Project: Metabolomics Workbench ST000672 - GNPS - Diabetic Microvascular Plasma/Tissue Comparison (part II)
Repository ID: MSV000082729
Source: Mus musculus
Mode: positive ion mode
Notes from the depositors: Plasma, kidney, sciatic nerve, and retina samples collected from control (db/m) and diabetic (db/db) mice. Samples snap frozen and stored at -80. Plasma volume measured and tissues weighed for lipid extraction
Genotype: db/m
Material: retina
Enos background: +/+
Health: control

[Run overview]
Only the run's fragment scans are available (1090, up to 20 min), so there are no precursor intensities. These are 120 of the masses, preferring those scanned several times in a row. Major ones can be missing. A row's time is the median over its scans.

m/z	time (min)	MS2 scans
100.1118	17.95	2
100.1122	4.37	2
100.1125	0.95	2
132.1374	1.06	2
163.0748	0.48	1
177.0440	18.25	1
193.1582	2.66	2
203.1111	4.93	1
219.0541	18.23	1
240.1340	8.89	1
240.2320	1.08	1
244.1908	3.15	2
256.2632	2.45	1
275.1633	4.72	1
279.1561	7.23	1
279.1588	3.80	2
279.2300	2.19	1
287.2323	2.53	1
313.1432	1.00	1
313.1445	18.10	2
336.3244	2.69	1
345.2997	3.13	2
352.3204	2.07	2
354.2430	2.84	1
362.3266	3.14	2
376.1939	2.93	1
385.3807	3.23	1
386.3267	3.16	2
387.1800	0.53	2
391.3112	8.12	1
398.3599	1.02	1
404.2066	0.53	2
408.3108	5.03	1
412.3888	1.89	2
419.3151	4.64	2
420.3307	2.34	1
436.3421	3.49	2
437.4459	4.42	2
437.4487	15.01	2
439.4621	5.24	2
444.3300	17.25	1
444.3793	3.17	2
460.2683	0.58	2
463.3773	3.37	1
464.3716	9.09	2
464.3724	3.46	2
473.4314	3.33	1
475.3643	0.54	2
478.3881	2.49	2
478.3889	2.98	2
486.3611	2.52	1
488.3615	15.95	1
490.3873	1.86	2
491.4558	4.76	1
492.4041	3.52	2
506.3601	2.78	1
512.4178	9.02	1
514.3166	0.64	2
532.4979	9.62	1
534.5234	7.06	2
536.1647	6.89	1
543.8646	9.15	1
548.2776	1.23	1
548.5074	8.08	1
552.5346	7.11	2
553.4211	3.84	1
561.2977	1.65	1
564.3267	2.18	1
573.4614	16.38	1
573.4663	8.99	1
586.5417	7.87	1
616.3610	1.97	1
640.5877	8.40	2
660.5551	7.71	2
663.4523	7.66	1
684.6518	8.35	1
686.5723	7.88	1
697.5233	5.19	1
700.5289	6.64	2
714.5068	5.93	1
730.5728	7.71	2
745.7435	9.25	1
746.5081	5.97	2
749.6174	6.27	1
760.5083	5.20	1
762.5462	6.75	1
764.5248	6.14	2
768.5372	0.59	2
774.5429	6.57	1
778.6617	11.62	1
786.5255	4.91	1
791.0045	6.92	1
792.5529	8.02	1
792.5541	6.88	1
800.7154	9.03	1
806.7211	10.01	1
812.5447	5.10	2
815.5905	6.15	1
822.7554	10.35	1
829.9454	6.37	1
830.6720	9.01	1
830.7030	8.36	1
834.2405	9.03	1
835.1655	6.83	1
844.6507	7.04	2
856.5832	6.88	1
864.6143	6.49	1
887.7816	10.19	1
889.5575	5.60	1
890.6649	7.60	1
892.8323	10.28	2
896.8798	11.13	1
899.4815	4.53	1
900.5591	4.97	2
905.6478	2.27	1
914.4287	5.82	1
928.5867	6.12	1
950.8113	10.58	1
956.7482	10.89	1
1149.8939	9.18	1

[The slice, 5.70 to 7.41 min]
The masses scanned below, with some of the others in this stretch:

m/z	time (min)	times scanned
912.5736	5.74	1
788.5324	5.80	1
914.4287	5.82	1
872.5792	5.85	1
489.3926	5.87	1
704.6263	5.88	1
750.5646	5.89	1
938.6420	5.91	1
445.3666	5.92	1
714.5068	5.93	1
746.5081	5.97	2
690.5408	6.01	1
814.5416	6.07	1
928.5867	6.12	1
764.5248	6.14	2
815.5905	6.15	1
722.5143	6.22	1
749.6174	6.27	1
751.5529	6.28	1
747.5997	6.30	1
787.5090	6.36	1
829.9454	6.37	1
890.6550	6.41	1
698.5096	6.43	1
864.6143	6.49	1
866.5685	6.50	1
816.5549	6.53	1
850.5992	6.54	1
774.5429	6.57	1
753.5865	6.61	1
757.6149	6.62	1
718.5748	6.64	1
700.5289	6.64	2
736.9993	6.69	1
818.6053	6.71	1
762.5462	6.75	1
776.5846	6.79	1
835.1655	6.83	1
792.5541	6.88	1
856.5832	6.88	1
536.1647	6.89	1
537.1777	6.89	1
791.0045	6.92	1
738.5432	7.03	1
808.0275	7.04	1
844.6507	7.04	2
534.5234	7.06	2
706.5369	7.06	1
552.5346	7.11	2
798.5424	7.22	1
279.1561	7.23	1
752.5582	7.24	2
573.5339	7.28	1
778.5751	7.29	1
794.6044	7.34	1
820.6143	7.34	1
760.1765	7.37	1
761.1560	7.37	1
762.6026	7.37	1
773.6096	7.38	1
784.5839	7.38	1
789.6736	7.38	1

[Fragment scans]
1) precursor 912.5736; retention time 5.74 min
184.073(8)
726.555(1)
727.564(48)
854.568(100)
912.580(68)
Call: Ion C52H83NO10P+, likely [M+H]+ of C52H82NO10P; structure open. Class: Glycerophospholipids.
Fragment ions:
  m/z 184.073 C5H15NO4P+
  m/z 854.568 C50H81NO8P+ (C2H2O2 lost)
  m/z 912.580 C52H83NO10P+ (precursor)

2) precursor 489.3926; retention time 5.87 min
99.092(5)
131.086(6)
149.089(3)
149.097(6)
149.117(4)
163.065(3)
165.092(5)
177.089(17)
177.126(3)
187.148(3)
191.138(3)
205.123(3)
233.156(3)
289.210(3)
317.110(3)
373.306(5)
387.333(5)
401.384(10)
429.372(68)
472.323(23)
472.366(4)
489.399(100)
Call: Losses from the precursor: C2H4O2 to 429.372. By mass alone: 165.092 C10H13O2+, 149.117 C7H17O3+, 149.097 C10H13O+, 131.086 C10H11+, 99.092 C5H11N2+.

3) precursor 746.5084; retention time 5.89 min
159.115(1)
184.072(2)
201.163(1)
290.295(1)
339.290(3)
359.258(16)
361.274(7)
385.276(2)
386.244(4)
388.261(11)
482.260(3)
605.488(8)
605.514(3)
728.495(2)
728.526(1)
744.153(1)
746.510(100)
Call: Ion formula C43H73NO7P+; adduct and structure open. Class: Glycerophospholipids.
Fragment ions:
  m/z 201.163 C15H21+
  m/z 339.290 C21H39O3+
  m/z 359.258 C23H35O3+
  m/z 361.274 C23H37O3+
  m/z 385.276 C25H37O3+
  m/z 746.510 C43H73NO7P+ (precursor)

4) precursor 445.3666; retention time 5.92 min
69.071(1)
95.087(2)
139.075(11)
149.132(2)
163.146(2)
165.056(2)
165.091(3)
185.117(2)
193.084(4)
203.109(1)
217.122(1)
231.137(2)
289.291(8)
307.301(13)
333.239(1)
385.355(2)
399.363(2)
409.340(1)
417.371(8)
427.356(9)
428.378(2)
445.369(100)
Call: Ion formula C29H49O3+; adduct and structure open.
Candidates for C29H48O3 [M+H]+, with the chance of each:
  CC(=CCC1=C(C)C(=O)C2(C)OC2(C)C1=O)CCCC(C)CCCC(C)CCCC(C)C 0.08
  Cc1c(C)c2c(c(C=O)c1O)CCC(C)(CCCC(C)CCCC(C)CCCC(C)C)O2 0.04
  not listed 0.88
Fragment ions:
  m/z 139.075 C8H11O2+
  m/z 149.132 C11H17+
  m/z 165.091 C10H13O2+
  m/z 185.117 C10H17O3+
  m/z 217.122 C14H17O2+
  m/z 231.137 C15H19O2+
  m/z 307.301 C21H39O+
  m/z 399.363 C28H47O+ (CH2O2 lost)
  m/z 417.371 C28H49O2+ (CO lost)
  m/z 427.356 C29H47O2+ (H2O lost)
  m/z 445.369 C29H49O3+ (precursor)

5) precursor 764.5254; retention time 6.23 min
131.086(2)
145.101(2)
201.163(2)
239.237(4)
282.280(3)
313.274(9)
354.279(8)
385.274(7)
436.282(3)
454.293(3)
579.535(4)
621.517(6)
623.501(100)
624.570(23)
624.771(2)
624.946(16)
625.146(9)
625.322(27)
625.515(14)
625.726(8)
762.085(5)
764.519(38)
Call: Level 3: PE 38:6 | C43H74NO8P | [M+H]+.
Fragment ions:
  m/z 239.237 C16H31O+
  m/z 313.274 C19H37O3+
  m/z 579.535 C37H71O4+
  m/z 624.570 C42H74NO2+
  m/z 764.519 C43H75NO8P+ (precursor)

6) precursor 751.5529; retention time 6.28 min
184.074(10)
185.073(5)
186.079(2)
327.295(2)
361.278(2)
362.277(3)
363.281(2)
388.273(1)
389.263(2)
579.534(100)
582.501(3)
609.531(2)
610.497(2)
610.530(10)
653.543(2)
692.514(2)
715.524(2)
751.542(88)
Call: Ion formula C40H80O10P+; adduct and structure open. Class: Glycerophospholipids.
Fragment ions:
  m/z 579.534 C37H71O4+
  m/z 751.542 C40H80O10P+ (precursor)

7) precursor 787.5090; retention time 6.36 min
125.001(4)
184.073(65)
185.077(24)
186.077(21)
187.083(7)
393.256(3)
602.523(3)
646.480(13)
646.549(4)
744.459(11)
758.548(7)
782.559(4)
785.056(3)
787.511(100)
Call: Ion formula probably C43H74NNaO8P+. The selected precursor is its M+1 isotope peak.

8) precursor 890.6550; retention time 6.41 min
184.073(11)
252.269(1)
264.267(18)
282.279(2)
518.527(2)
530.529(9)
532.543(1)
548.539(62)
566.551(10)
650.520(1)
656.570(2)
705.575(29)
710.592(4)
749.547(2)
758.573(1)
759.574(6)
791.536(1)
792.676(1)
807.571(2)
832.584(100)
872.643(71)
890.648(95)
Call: Losses from the precursor: H2O to 872.643, C12H20O10 to 566.551. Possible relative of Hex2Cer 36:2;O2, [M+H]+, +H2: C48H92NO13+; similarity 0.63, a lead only.

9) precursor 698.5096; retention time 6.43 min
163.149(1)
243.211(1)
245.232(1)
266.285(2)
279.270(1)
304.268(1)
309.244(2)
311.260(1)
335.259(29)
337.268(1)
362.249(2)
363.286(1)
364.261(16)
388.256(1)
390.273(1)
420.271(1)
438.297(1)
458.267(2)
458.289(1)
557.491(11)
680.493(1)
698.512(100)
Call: Ion C39H73NO7P+, likely [M+H]+ of C39H72NO7P; structure open. Class: Glycerophospholipids.
Fragment ions:
  m/z 266.285 C18H36N+
  m/z 309.244 C19H33O3+
  m/z 311.260 C19H35O3+
  m/z 335.259 C21H35O3+
  m/z 362.249 C25H32NO+
  m/z 364.261 C18H39NO4P+
  m/z 458.267 C23H41NO6P+
  m/z 557.491 C37H65O3+
  m/z 698.512 C39H73NO7P+ (precursor)

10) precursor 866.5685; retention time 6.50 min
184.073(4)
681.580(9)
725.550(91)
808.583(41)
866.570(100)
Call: Ion formula C51H81NO8P+; adduct and structure open. Class: Glycerophospholipids.
Fragment ions:
  m/z 184.073 C5H15NO4P+
  m/z 681.580 C45H77O4+
  m/z 725.550 C49H73O4+
  m/z 866.570 C51H81NO8P+ (precursor)

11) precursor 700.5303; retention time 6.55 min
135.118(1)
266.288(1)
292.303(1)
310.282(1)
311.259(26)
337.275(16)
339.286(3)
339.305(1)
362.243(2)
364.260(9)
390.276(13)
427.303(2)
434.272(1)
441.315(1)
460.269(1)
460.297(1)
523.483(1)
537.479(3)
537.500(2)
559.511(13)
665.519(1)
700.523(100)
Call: Ion C39H75NO7P+, likely [M+H]+ of C39H74NO7P; structure open. Class: Glycerophospholipids.
Fragment ions:
  m/z 135.118 C10H15+
  m/z 311.259 C19H35O3+
  m/z 337.275 C21H37O3+
  m/z 364.260 C18H39NO4P+
  m/z 390.276 C20H41NO4P+
  m/z 441.315 C25H46O4P+
  m/z 537.500 C38H65O+
  m/z 559.511 C37H67O3+
  m/z 700.523 C39H75NO7P+ (precursor)

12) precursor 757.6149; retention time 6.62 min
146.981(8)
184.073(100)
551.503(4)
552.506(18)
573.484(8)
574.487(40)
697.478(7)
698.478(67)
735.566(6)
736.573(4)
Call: [M+H]+ of SM 38:2;O2, C43H85N2O6P.
Fragment ions:
  m/z 184.073 C5H15NO4P+

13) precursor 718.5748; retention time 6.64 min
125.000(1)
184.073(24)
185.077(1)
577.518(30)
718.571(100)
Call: Ion C40H81NO7P+, likely [M+H]+ of C40H80NO7P; structure open. Class: Glycerophospholipids.
Fragment ions:
  m/z 184.073 C5H15NO4P+
  m/z 577.518 C37H69O4+
  m/z 718.571 C40H81NO7P+ (precursor)

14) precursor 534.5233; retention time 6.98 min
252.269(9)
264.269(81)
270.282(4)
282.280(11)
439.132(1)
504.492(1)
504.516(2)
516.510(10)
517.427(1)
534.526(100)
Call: Ion formula C35H68NO2+; adduct and structure open. Class: Sphingolipids.
Fragment ions:
  m/z 252.269 C17H34N+
  m/z 264.269 C18H34N+
  m/z 282.280 C18H36NO+
  m/z 534.526 C35H68NO2+ (precursor)

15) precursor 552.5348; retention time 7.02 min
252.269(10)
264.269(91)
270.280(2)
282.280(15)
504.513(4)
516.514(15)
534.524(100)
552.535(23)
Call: The fragments point to ceramide: Cer 18:1;O2/17:0, C35H69NO3, [M+H]+.
Fragment ions:
  m/z 252.269 C17H34N+
  m/z 264.269 C18H34N+
  m/z 282.280 C18H36NO+
  m/z 504.513 C34H66NO+ (CH4O2 lost)
  m/z 516.514 C35H66NO+ (2 H2O lost)
  m/z 534.524 C35H68NO2+ (H2O lost)
  m/z 552.535 C35H70NO3+ (precursor)

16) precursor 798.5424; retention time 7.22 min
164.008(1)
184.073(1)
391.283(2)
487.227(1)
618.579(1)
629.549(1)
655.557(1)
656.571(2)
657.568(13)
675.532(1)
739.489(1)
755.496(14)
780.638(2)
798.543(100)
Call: [M+Na]+ of PE O-40:7, C45H78NO7P. This ion alone may not settle the call.
Fragment ions:
  m/z 164.008 C2H8NNaO4P+
  m/z 755.496 C43H73NaO7P+ (C2H5N lost)
  m/z 798.543 C45H78NNaO7P+ (precursor)

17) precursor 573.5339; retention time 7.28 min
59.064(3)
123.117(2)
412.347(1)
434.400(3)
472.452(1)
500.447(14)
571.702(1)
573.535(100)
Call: Formula candidates: C37H69N2O2+ 0.62. The first would be C37H68N2O2 as [M+H]+. Assuming C37H69N2O2+: assigned product ions: 500.447 C33H58NO2+, 472.452 C32H58NO+, 434.400 C28H52NO2+, 123.117 C9H15+.

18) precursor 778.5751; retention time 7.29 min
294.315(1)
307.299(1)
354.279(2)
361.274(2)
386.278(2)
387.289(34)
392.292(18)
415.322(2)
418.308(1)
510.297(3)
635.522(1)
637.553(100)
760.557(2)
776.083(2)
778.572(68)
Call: Ion formula C45H81NO7P+; adduct and structure open.

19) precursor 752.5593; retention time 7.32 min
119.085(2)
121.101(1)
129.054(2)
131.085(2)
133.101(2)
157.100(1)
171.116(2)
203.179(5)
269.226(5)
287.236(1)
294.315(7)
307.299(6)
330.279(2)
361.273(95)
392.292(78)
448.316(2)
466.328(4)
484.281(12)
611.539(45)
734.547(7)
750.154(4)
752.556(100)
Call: [M+H]+ of PE O-38:5, C43H78NO7P.
Fragment ions:
  m/z 203.179 C15H23+
  m/z 269.226 C20H29+
  m/z 294.315 C20H40N+
  m/z 307.299 C21H39O+
  m/z 361.273 C23H37O3+
  m/z 392.292 C20H43NO4P+
  m/z 484.281 C25H43NO6P+
  m/z 611.539 C41H71O3+
  m/z 734.547 C43H77NO6P+ (H2O lost)
  m/z 752.556 C43H79NO7P+ (precursor)

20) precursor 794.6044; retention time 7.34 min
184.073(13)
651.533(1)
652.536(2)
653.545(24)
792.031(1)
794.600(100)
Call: A weak lead: PC O-36:2, C44H86NO7P, [M+Na]+. This ion alone may not settle the call.

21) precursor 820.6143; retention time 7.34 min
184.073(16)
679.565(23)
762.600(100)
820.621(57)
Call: Ion formula probably C46H88NNaO7P+. This ion alone may not settle the call. Much of the strong signal is not assigned to this ion.

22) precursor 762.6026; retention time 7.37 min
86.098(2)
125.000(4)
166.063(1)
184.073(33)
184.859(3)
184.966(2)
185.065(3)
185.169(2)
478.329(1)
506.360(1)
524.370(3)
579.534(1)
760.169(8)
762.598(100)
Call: Lipid: PC 34:0 (C42H84NO8P, [M+H]+).
Fragment ions:
  m/z 125.000 C2H6O4P+
  m/z 184.073 C5H15NO4P+
  m/z 524.370 C26H55NO7P+
  m/z 762.598 C42H85NO8P+ (precursor)

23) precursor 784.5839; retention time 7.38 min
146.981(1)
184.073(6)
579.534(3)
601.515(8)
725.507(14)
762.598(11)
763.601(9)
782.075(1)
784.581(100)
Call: Elutes with scan 22, and together they fit one molecule, C42H84NO8P, as [M+H]+ there and [M+Na]+ here. That would make the ion C42H84NNaO8P+.
Fragment ions:
  m/z 146.981 C2H5NaO4P+
  m/z 725.507 C39H75NaO8P+ (C3H9N lost)
  m/z 784.581 C42H84NNaO8P+ (precursor)

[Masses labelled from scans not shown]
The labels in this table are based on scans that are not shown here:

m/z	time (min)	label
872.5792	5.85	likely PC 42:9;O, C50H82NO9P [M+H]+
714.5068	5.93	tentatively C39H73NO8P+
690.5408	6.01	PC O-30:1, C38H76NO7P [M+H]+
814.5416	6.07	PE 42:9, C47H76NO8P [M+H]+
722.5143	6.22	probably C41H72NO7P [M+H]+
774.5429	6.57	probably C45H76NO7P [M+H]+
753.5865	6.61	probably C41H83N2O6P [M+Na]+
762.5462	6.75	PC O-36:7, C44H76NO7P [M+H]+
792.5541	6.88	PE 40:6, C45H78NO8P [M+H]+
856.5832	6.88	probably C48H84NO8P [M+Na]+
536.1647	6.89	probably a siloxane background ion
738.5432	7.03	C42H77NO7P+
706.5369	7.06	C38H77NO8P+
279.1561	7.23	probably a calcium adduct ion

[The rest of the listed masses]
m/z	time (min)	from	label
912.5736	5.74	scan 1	probably C52H82NO10P [M+H]+
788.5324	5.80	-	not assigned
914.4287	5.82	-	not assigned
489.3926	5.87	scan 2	not assigned
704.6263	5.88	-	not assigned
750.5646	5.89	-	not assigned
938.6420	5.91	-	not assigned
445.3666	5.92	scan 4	C29H49O3+
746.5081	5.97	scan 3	C43H73NO7P+
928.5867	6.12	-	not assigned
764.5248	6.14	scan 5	PE 38:6, C43H74NO8P [M+H]+
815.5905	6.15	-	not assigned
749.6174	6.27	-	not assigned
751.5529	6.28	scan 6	C40H80O10P+
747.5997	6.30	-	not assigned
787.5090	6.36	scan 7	perhaps an isotope peak of C43H74NNaO8P+
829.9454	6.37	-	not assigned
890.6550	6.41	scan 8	not assigned
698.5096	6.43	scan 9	probably C39H72NO7P [M+H]+
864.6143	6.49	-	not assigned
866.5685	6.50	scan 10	C51H81NO8P+
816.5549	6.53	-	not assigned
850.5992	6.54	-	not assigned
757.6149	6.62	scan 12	SM 38:2;O2, C43H85N2O6P [M+H]+
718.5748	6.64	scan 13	probably C40H80NO7P [M+H]+
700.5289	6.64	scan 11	probably C39H74NO7P [M+H]+
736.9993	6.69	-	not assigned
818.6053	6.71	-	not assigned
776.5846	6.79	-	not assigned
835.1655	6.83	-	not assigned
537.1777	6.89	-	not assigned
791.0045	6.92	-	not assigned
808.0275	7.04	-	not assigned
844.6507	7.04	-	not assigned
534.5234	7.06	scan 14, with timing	probably [M+H-H2O]+ of the molecule that gives 552.5346 (Cer 18:1;O2/17:0)
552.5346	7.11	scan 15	Cer 18:1;O2/17:0, C35H69NO3 [M+H]+
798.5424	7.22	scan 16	likely PE O-40:7, C45H78NO7P [M+Na]+
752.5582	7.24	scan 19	PE O-38:5, C43H78NO7P [M+H]+
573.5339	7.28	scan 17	not assigned
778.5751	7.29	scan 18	probably C45H81NO7P+
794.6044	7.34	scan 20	tentatively PC O-36:2, C44H86NO7P [M+Na]+
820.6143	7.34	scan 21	tentatively C46H88NNaO7P+ (the spectrum may be mixed)
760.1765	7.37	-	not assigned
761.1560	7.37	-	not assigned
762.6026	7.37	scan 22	PC 34:0, C42H84NO8P [M+H]+
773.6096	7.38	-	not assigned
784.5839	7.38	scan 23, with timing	probably [M+Na]+ of the molecule that gives 762.6026 (PC 34:0)
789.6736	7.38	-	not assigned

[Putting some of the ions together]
- At 7.11 min, 2 masses probably come from one molecule, Cer 18:1;O2/17:0 (C35H69NO3): 552.5346 [M+H]+ and 534.5234 [M+H-H2O]+.
- At 7.37 min, 2 masses probably come from one molecule, PC 34:0 (C42H84NO8P): 762.6026 [M+H]+ and 784.5839 [M+Na]+.